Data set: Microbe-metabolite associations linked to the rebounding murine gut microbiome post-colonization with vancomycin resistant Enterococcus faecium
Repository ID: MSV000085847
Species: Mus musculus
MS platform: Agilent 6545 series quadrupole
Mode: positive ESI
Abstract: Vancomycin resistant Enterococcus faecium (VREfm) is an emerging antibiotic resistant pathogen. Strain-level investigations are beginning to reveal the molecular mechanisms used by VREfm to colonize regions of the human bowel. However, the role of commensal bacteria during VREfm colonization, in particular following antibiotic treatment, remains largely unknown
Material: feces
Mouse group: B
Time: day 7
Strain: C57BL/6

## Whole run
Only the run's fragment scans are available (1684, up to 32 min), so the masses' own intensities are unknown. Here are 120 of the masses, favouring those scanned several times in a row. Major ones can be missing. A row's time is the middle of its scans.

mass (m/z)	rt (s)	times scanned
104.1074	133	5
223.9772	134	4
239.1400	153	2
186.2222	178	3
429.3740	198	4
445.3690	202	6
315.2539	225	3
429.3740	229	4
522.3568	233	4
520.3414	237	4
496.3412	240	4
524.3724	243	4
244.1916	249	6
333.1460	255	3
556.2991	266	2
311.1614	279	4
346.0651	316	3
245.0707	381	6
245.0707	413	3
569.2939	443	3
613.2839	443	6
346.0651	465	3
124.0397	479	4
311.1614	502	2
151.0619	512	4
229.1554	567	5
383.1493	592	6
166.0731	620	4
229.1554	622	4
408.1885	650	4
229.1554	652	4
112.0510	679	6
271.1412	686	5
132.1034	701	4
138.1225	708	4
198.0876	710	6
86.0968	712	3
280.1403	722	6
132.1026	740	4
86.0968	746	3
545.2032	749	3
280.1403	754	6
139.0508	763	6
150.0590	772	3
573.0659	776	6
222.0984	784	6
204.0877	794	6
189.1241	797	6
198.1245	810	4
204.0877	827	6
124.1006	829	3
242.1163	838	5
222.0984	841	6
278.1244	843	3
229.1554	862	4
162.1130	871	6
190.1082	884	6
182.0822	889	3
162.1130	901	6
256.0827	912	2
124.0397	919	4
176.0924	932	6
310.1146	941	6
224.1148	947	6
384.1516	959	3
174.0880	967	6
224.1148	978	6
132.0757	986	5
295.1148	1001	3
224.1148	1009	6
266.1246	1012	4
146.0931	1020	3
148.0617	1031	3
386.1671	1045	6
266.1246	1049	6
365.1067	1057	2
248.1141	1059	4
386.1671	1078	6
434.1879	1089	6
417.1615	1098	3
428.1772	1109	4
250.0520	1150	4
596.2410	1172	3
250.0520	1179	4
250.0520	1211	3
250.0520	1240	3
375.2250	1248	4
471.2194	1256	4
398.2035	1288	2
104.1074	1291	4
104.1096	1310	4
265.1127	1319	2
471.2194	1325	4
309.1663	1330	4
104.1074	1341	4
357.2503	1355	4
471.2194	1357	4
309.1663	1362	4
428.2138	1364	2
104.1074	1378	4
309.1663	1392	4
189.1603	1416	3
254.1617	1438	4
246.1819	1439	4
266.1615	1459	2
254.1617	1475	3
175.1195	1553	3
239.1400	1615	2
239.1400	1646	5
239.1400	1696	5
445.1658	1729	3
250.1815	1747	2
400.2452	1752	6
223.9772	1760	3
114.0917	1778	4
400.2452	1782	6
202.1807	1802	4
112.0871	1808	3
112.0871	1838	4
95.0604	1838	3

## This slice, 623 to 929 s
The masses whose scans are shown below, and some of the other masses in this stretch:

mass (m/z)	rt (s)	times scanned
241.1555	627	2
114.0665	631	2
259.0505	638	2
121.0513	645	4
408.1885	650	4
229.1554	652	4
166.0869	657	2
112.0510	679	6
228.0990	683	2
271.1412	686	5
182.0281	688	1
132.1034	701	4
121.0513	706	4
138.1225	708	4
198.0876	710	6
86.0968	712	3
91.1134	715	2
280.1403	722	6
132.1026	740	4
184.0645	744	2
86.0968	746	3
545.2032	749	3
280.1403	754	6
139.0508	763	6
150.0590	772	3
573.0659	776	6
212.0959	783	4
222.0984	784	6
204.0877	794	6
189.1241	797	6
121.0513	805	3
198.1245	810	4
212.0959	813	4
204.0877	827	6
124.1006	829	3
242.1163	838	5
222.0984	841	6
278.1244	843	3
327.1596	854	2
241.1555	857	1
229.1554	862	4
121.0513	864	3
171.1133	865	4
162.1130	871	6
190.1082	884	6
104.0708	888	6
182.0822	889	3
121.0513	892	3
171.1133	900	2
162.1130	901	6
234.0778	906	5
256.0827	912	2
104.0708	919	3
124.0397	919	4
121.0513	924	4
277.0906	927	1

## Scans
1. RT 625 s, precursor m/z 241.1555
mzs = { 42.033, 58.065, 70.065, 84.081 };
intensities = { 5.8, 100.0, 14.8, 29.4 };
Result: The ion is C12H21N2O3+. Confidence 1.00. Class: Carboxylic acids and derivatives.
Peak formulas, by exact mass: 84.081 C5H10N+ | 70.065 C4H8N+ | 58.065 C3H8N+ | 42.033 C2H4N+

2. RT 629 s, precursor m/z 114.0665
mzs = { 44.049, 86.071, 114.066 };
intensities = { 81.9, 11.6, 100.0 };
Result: Likely formula C4H7N3O ([M+H]+, ion C4H8N3O+). Confidence 0.98.
Ranked candidates for C4H7N3O [M+H]+: 0.38 Creatinine, CN1CC(=O)NC1=N | 0.62 none of these
Peak formulas, by exact mass: 114.066 C4H8N3O+ precursor | 86.071 C3H8N3+ | 44.049 C2H6N+

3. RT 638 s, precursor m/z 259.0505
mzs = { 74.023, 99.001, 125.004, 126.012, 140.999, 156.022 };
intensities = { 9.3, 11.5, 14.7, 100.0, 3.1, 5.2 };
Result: Likely formula C8H10N4O4S ([M+H]+, ion C8H11N4O4S+). Confidence 0.83.
Ranked candidates for C8H10N4O4S [M+H]+: 0.19 CON=C(C(=O)NCC(=O)O)c1csc(N)n1 (in silico) | 0.81 none of these
Peak formulas, by exact mass: 156.022 C5H6N3OS+ | 126.012 C4H4N3S+ | 125.004 C4H3N3S+• | 99.001 C3H3N2S+ | 74.023 C2H4NO2+

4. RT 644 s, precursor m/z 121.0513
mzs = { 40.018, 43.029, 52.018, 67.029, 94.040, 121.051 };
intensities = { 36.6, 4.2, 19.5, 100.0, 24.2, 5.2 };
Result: Putatively Purine (C5H4N4, [M+H]+): c1ncc2nc[nH]c2n1 A positional isomer or stereoisomer could give the same spectrum. Class: Organoheterocyclic compounds / Imidazopyrimidines.
Peak formulas, by exact mass: 121.051 C5H5N4+ precursor | 94.040 C4H4N3+ | 67.029 C3H3N2+ | 52.018 C3H2N+ | 40.018 C2H2N+

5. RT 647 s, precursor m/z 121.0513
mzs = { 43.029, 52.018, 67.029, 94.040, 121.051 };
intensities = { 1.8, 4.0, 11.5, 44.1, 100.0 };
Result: Neutral formula C5H4N4 ([M+H]+); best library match Purine, SMILES c1ncc2nc[nH]c2n1. Stereochemistry is not determined.
Peak formulas, by exact mass: 121.051 C5H5N4+ precursor | 94.040 C4H4N3+ | 67.029 C3H3N2+ | 52.018 C3H2N+

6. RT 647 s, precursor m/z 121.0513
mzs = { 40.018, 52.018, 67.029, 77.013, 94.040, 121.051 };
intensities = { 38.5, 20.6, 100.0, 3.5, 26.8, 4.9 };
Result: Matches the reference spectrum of Purine. Formula C5H4N4, ion [M+H]+, structure c1ncc2nc[nH]c2n1.
Peak formulas, by exact mass: 121.051 C5H5N4+ precursor | 94.040 C4H4N3+ | 67.029 C3H3N2+ | 52.018 C3H2N+ | 40.018 C2H2N+

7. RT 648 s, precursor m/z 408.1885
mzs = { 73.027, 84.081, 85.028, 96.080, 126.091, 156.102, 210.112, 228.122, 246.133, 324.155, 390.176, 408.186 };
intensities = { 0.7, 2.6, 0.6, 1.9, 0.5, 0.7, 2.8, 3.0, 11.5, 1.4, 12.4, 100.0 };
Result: Ion formula probably C17H30NO10+. Confidence 0.73.
Peak formulas, by exact mass: 408.186 C17H30NO10+ precursor | 390.176 C17H28NO9+ | 246.133 C11H20NO5+ | 228.122 C11H18NO4+ | 210.112 C11H16NO3+ | 156.102 C8H14NO2+ | 126.091 C7H12NO+ | 96.080 C6H10N+ | 85.028 C4H5O2+ | 84.081 C5H10N+ | 73.027 C3H5O2+

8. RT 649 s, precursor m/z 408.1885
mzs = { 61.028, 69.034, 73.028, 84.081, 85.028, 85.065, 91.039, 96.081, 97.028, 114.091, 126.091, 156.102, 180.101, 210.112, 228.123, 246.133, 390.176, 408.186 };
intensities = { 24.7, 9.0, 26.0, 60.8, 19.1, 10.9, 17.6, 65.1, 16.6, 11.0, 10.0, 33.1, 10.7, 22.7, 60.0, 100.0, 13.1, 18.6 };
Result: The ion is C17H30NO10+. Confidence 0.95. Class: Organooxygen compounds.
Peak formulas, by exact mass: 408.186 C17H30NO10+ precursor | 390.176 C17H28NO9+ | 246.133 C11H20NO5+ | 228.123 C11H18NO4+ | 210.112 C11H16NO3+ | 180.101 C10H14NO2+ | 156.102 C8H14NO2+ | 126.091 C7H12NO+ | 114.091 C6H12NO+ | 97.028 C5H5O2+ | 96.081 C6H10N+ | 91.039 C3H7O3+ | 85.065 C5H9O+ | 85.028 C4H5O2+ | 84.081 C5H10N+ | 73.028 C3H5O2+ | 69.034 C4H5O+ | 61.028 C2H5O2+

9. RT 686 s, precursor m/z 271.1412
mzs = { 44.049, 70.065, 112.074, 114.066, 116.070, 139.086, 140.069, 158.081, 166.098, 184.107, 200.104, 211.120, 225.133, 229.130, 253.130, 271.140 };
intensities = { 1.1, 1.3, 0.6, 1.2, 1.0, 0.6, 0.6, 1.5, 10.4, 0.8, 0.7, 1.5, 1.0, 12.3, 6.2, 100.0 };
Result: Likely formula C11H18N4O4 ([M+H]+, ion C11H19N4O4+).

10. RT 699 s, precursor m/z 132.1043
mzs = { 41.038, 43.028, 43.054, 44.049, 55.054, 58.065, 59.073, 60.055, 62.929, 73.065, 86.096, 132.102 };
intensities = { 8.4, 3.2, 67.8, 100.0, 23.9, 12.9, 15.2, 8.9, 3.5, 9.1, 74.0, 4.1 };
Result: Likely formula C6H13NO2 ([M+H]+, ion C6H14NO2+). Confidence 0.82.
Ranked candidates for C6H13NO2 [M+H]+: 0.23 Leucine, CC(C)CC(N)C(=O)O | 0.06 Isoleucine, CCC(C)C(N)C(=O)O | 0.04 Norleucine, CCCCC(N)C(=O)O | 0.67 none of these
Peak formulas, by exact mass: 132.102 C6H14NO2+ precursor | 86.096 C5H12N+ | 73.065 C4H9O+ | 58.065 C3H8N+ | 55.054 C4H7+ | 44.049 C2H6N+ | 43.054 C3H7+ | 41.038 C3H5+

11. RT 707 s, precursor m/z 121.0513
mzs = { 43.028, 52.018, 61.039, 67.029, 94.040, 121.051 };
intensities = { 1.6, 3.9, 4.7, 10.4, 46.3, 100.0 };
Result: [M+H]+ of C5H4N4; best candidate, uncertain: Purine, c1ncc2nc[nH]c2n1. Confidence 0.68.
Ranked candidates for C5H4N4 [M+H]+: 0.68 Purine, c1ncc2nc[nH]c2n1 | 0.11 2-(1H-azirin-2-yl)-1,3,5-triazine, C1=C(c2ncncn2)N1 | 0.04 2,4,7,8-tetrazabicyclo[4.2.1]nona-1(8),2,4,6(9)-tetraene, C1=NC=Nc2cc1[nH]n2 | 0.04 1H-pyrrolo[2,3-d]imidazol-5-imine, N=C1C=c2[nH]cnc2=N1 | 0.13 none of these
Peak formulas, by exact mass: 121.051 C5H5N4+ precursor | 94.040 C4H4N3+ | 67.029 C3H3N2+ | 52.018 C3H2N+

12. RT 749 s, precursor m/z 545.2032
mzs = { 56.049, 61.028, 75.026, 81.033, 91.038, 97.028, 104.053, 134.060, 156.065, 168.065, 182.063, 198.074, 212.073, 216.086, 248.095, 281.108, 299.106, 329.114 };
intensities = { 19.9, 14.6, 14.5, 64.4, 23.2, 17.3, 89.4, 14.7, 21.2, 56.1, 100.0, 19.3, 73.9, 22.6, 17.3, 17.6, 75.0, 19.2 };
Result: Fragments with one fitting formula: 168.065 C8H10NO3+, 81.033 C5H5O+, 61.028 C2H5O2+, 56.049 C3H6N+. Formula: undetermined. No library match.

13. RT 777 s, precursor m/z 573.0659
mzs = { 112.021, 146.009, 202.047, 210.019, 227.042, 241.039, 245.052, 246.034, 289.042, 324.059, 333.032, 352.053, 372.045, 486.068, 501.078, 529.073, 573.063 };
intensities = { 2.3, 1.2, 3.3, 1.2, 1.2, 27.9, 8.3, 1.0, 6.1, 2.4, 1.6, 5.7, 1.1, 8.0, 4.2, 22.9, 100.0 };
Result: Ion formula probably C18H21N8O8S3+. Confidence 0.55.
Peak formulas, by exact mass: 573.063 C18H21N8O8S3+ precursor | 529.073 C17H21N8O6S3+ | 501.078 C16H21N8O5S3+ | 486.068 C16H20N7O5S3+ | 112.021 C5H6NS+

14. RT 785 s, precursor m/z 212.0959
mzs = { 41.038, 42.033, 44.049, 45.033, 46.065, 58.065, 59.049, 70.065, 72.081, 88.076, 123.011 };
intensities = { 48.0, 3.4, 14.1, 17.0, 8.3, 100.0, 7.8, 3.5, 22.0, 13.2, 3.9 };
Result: [M]+ of C7H18NO4S, probably C[N+](C)(CCO)CCCS(=O)(=O)[O-]. Confidence 0.81. Class: Organic sulfonic acids and derivatives.
Ranked candidates for C7H17NO4S [M]+: 0.81 C[N+](C)(CCO)CCCS(=O)(=O)[O-] | 0.19 none of these
Peak formulas, by exact mass: 88.076 C4H10NO+ | 72.081 C4H10N+ | 59.049 C3H7O+ | 58.065 C3H8N+ dimethyliminium | 46.065 C2H8N+ | 45.033 C2H5O+ | 44.049 C2H6N+ | 41.038 C3H5+

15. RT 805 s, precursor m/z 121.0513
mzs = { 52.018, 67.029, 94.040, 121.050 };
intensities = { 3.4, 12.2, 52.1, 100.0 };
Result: [M+H]+ of C5H4N4, probably Purine, c1ncc2nc[nH]c2n1. Confidence 0.86.
Ranked candidates for C5H4N4 [M+H]+: 0.86 Purine, c1ncc2nc[nH]c2n1 | 0.14 none of these
Peak formulas, by exact mass: 121.050 C5H5N4+ precursor | 94.040 C4H4N3+ | 67.029 C3H3N2+ | 52.018 C3H2N+

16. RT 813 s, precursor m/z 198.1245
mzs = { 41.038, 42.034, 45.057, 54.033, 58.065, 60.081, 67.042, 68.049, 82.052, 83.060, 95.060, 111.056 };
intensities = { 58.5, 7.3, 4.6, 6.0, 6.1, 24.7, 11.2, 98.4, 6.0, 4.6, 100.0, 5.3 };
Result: [M+H]+ of C9H15N3O2, probably Hercynine, C[N+](C)(C)C(Cc1cnc[nH]1)C(=O)[O-]. Confidence 0.77. Class: Carboxylic acids and derivatives.
Ranked candidates for C9H15N3O2 [M+H]+: 0.77 Hercynine, C[N+](C)(C)C(Cc1cnc[nH]1)C(=O)[O-] | 0.23 none of these
Peak formulas, by exact mass: 111.056 C5H7N2O+ | 95.060 C5H7N2+ | 83.060 C4H7N2+ (piece *Cc1cnc[nH]1) | 68.049 C4H6N+ | 60.081 C3H10N+ protonated trimethylamine | 58.065 C3H8N+ | 54.033 C3H4N+ | 42.034 C2H4N+ | 41.038 C3H5+

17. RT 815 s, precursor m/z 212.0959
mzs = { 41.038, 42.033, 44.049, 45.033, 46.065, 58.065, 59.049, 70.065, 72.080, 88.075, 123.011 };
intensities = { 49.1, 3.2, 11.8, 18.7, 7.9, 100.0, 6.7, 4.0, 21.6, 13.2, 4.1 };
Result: [M]+ of C7H18NO4S, probably C[N+](C)(CCO)CCCS(=O)(=O)[O-]. Confidence 0.81.
Ranked candidates for C7H17NO4S [M]+: 0.81 C[N+](C)(CCO)CCCS(=O)(=O)[O-] | 0.19 none of these
Peak formulas, by exact mass: 123.011 C3H7O3S+ | 88.075 C4H10NO+ | 72.080 C4H10N+ | 59.049 C3H7O+ | 58.065 C3H8N+ dimethyliminium | 46.065 C2H8N+ | 45.033 C2H5O+ | 44.049 C2H6N+ | 41.038 C3H5+

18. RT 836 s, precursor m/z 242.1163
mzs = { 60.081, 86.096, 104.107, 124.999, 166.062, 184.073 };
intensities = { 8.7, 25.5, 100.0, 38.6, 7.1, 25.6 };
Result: Likely formula C8H20NO5P ([M+H]+, ion C8H21NO5P+). Confidence 0.70.
Ranked candidates: 0.17 C[N+](C)(C)CCOP(=O)(O)OCCCO as [M+H]+ | 0.10 CC(O)COP(=O)([O-])OCC[N+](C)(C)C as [M+H]+ (in silico) | 0.05 CC(CO)OP(=O)([O-])OCC[N+](C)(C)C as [M+H]+ (in silico) | 0.68 none of these
Peak formulas, by exact mass: 184.073 C5H15NO4P+ | 166.062 C5H13NO3P+ | 124.999 C2H6O4P+ | 104.107 C5H14NO+ | 86.096 C5H12N+ | 60.081 C3H10N+

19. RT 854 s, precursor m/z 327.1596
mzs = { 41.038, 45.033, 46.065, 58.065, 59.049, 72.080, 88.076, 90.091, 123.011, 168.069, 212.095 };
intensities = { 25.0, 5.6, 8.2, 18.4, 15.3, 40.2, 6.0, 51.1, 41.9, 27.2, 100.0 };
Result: Candidate ion formulas, none certain: C12H27N2O6S+ 0.78. If right, neutral C12H26N2O6S, [M+H]+. Assuming C12H27N2O6S+: fragments: 212.095 C7H18NO4S+, 168.069 C5H14NO3S+, 123.011 C3H7O3S+, 90.091 C4H12NO+, 88.076 C4H10NO+, 72.080 C4H10N+, 59.049 C3H7O+, 58.065 C3H8N+, 46.065 C2H8N+, 45.033 C2H5O+, 41.038 C3H5+. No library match.

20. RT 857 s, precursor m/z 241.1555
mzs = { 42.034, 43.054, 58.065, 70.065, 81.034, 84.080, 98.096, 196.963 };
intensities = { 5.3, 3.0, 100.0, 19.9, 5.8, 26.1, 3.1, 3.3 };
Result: The ion is C12H21N2O3+. Confidence 0.99.
Peak formulas, by exact mass: 84.080 C5H10N+ | 81.034 C5H5O+ | 70.065 C4H8N+ | 58.065 C3H8N+ | 42.034 C2H4N+

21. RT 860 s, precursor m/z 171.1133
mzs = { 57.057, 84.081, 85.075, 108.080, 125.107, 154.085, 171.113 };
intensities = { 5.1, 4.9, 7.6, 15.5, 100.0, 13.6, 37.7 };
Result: Likely formula C8H14N2O2 ([M+H]+, ion C8H15N2O2+). Confidence 0.89. Class: Carboxylic acids and derivatives.
Peak formulas, by exact mass: 171.113 C8H15N2O2+ precursor | 154.085 C8H12NO2+ | 125.107 C7H13N2+ | 108.080 C7H10N+ | 85.075 C4H9N2+ | 84.081 C5H10N+

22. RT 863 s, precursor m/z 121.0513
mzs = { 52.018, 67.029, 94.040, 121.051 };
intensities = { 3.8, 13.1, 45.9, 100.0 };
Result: [M+H]+ of C5H4N4, probably Purine, c1ncc2nc[nH]c2n1. Confidence 0.86.
Ranked candidates for C5H4N4 [M+H]+: 0.86 Purine, c1ncc2nc[nH]c2n1 | 0.14 none of these
Peak formulas, by exact mass: 121.051 C5H5N4+ precursor | 94.040 C4H4N3+ | 67.029 C3H3N2+ | 52.018 C3H2N+

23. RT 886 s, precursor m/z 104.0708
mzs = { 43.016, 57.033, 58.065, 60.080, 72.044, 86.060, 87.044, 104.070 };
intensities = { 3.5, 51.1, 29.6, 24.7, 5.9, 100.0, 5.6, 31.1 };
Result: Tentatively 3-aminoisobutanoic acid, CC(CN)C(=O)O or a related isomer (C4H9NO2, [M+H]+). Confidence 0.68.
Ranked candidates for C4H9NO2 [M+H]+: 0.39 3-aminoisobutanoic acid, CC(CN)C(=O)O | 0.61 none of these
Peak formulas, by exact mass: 104.070 C4H10NO2+ precursor | 87.044 C4H7O2+ | 86.060 C4H8NO+ | 72.044 C3H6NO+ | 60.080 C3H10N+ | 58.065 C3H8N+ | 57.033 C3H5O+

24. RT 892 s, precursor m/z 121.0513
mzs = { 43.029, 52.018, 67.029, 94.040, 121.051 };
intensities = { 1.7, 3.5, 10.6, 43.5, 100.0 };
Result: [M+H]+ of C5H4N4, probably Purine, c1ncc2nc[nH]c2n1. Confidence 0.86.
Ranked candidates for C5H4N4 [M+H]+: 0.86 Purine, c1ncc2nc[nH]c2n1 | 0.14 none of these
Peak formulas, by exact mass: 121.051 C5H5N4+ precursor | 94.040 C4H4N3+ | 67.029 C3H3N2+ | 52.018 C3H2N+

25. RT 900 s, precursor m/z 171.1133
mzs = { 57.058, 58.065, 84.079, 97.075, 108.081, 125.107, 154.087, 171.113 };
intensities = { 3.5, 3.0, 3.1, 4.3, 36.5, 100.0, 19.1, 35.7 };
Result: Likely formula C8H14N2O2 ([M+H]+, ion C8H15N2O2+). Confidence 0.89. Class: Carboxylic acids and derivatives.
Peak formulas, by exact mass: 171.113 C8H15N2O2+ precursor | 154.087 C8H12NO2+ | 125.107 C7H13N2+ | 108.081 C7H10N+ | 97.075 C5H9N2+

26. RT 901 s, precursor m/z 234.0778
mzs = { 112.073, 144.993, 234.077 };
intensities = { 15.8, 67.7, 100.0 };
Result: Likely formula C7H17NO4S ([M+Na]+, ion C7H17NNaO4S+). Confidence 0.99. Class: Organic sulfonic acids and derivatives.
Ranked candidates for C7H17NO4S [M+Na]+: 0.54 C[N+](C)(CCO)CCCS(=O)(=O)[O-] | 0.46 none of these
Peak formulas, by exact mass: 234.077 C7H17NNaO4S+ precursor | 144.993 C3H6NaO3S+ | 112.073 C4H11NNaO+

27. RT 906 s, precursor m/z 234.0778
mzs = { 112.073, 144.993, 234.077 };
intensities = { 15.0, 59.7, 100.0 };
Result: Likely formula C7H17NO4S ([M+Na]+, ion C7H17NNaO4S+). Confidence 0.99. Class: Organic sulfonic acids and derivatives.
Ranked candidates for C7H17NO4S [M+Na]+: 0.54 C[N+](C)(CCO)CCCS(=O)(=O)[O-] | 0.46 none of these
Peak formulas, by exact mass: 234.077 C7H17NNaO4S+ precursor | 144.993 C3H6NaO3S+ | 112.073 C4H11NNaO+

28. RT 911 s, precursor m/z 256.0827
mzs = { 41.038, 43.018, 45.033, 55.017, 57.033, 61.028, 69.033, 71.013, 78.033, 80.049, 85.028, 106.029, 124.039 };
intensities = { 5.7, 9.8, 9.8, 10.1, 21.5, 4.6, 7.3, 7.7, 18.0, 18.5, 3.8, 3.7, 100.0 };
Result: [M]+ of C11H14NO6, probably ribosylnicotinic acid, O=C([O-])c1ccc[n+](C2OC(CO)C(O)C2O)c1. Confidence 0.79. Class: Organooxygen compounds.
Ranked candidates: 0.79 ribosylnicotinic acid, O=C([O-])c1ccc[n+](C2OC(CO)C(O)C2O)c1 as [M]+ | 0.04 O=C([O-])c1ccc[n+](C2OCC(O)C(O)C2O)c1 as [M+H]+ | 0.17 none of these
Peak formulas, by exact mass: 124.039 C6H6NO2+ (piece *[n+]1cccc(C(=O)[O-])c1) | 80.049 C5H6N+ | 78.033 C5H4N+ | 71.013 C3H3O2+ | 69.033 C4H5O+ | 61.028 C2H5O2+ | 57.033 C3H5O+ | 55.017 C3H3O+ | 45.033 C2H5O+ | 43.018 C2H3O+ | 41.038 C3H5+

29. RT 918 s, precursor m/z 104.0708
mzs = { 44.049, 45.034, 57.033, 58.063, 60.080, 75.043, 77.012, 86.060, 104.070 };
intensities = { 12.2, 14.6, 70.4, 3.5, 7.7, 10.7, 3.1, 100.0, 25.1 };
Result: Tentatively 3-aminoisobutanoic acid, CC(CN)C(=O)O or a related isomer (C4H9NO2, [M+H]+). Confidence 0.67.
Ranked candidates for C4H9NO2 [M+H]+: 0.38 3-aminoisobutanoic acid, CC(CN)C(=O)O | 0.62 none of these
Peak formulas, by exact mass: 104.070 C4H10NO2+ precursor | 86.060 C4H8NO+ | 75.043 C3H7O2+ | 60.080 C3H10N+ | 57.033 C3H5O+ | 45.034 C2H5O+ | 44.049 C2H6N+

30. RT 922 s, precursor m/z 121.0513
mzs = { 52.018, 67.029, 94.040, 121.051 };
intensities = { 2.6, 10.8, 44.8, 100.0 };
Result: [M+H]+ of C5H4N4, probably Purine, c1ncc2nc[nH]c2n1. Confidence 0.86.
Ranked candidates for C5H4N4 [M+H]+: 0.86 Purine, c1ncc2nc[nH]c2n1 | 0.14 none of these
Peak formulas, by exact mass: 121.051 C5H5N4+ precursor | 94.040 C4H4N3+ | 67.029 C3H3N2+ | 52.018 C3H2N+

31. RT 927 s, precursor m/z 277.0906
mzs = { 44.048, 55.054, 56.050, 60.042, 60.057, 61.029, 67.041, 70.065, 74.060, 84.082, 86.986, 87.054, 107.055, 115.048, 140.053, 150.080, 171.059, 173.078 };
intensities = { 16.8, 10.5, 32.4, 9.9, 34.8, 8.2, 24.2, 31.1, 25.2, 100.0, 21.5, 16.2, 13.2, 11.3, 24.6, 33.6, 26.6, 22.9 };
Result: Fragments with one fitting formula: 74.060 C3H8NO+, 70.065 C4H8N+, 56.050 C3H6N+, 55.054 C4H7+. Commonly read as 70.065 (proline immonium), though other structures fit. Formula: undetermined. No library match.

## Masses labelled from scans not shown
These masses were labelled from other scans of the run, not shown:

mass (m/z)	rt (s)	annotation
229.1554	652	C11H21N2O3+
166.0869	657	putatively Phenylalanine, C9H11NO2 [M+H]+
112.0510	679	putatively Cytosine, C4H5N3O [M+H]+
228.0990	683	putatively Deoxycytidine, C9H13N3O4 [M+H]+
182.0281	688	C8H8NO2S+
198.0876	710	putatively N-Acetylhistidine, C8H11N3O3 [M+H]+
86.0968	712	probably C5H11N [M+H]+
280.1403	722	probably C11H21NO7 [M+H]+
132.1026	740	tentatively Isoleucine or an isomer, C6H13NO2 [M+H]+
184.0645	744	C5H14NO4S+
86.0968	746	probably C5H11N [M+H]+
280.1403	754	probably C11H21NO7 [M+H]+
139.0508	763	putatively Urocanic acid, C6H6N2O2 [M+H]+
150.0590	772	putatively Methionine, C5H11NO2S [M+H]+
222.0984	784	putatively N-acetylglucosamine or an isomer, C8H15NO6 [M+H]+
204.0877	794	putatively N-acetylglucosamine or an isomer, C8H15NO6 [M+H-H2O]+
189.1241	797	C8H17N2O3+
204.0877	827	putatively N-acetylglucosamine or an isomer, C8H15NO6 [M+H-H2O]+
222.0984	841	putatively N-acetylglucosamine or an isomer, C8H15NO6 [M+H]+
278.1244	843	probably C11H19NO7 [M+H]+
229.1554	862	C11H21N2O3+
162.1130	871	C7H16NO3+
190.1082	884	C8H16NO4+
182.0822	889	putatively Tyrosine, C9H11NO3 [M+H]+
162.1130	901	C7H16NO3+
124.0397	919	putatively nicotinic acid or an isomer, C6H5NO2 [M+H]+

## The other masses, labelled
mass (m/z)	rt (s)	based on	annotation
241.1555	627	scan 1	C12H21N2O3+
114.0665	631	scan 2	probably C4H7N3O [M+H]+
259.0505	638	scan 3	probably C8H10N4O4S [M+H]+
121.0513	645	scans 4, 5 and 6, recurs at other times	putatively Purine, C5H4N4 [M+H]+ (perhaps background, or a peak's tail)
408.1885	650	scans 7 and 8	tentatively C17H30NO10+
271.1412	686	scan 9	probably C11H18N4O4 [M+H]+
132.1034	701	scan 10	probably C6H13NO2 [M+H]+
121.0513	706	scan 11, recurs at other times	tentatively Purine, C5H4N4 [M+H]+ (perhaps background, or a peak's tail)
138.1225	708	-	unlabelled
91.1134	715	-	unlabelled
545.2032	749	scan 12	unlabelled
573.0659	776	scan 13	tentatively C18H21N8O8S3+
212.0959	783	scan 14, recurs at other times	likely C[N+](C)(CCO)CCCS(=O)(=O)[O-], C7H18NO4S [M]+, usually a lab contaminant (perhaps background, or a peak's tail)
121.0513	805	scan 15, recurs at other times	likely Purine, C5H4N4 [M+H]+ (perhaps background, or a peak's tail)
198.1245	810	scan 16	likely Hercynine, C9H15N3O2 [M+H]+
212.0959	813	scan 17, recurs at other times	likely C[N+](C)(CCO)CCCS(=O)(=O)[O-], C7H18NO4S [M]+, usually a lab contaminant (perhaps background, or a peak's tail)
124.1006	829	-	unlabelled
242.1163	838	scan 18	probably C8H20NO5P [M+H]+
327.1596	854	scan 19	unlabelled
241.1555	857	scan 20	C12H21N2O3+
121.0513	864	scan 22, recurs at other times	likely Purine, C5H4N4 [M+H]+ (perhaps background, or a peak's tail)
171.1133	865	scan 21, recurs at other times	probably C8H14N2O2 [M+H]+ (perhaps background, or a peak's tail)
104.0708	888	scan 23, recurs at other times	tentatively 3-aminoisobutanoic acid or an isomer, C4H9NO2 [M+H]+ (perhaps background, or a peak's tail)
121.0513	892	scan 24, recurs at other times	likely Purine, C5H4N4 [M+H]+ (perhaps background, or a peak's tail)
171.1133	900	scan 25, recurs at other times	probably C8H14N2O2 [M+H]+ (perhaps background, or a peak's tail)
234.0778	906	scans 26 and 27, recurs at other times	probably C7H17NO4S [M+Na]+ (perhaps background, or a peak's tail)
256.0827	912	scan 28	likely ribosylnicotinic acid, C11H14NO6 [M]+
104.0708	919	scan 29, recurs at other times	tentatively 3-aminoisobutanoic acid or an isomer, C4H9NO2 [M+H]+ (perhaps background, or a peak's tail)
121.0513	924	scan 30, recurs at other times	likely Purine, C5H4N4 [M+H]+ (perhaps background, or a peak's tail)
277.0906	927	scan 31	unlabelled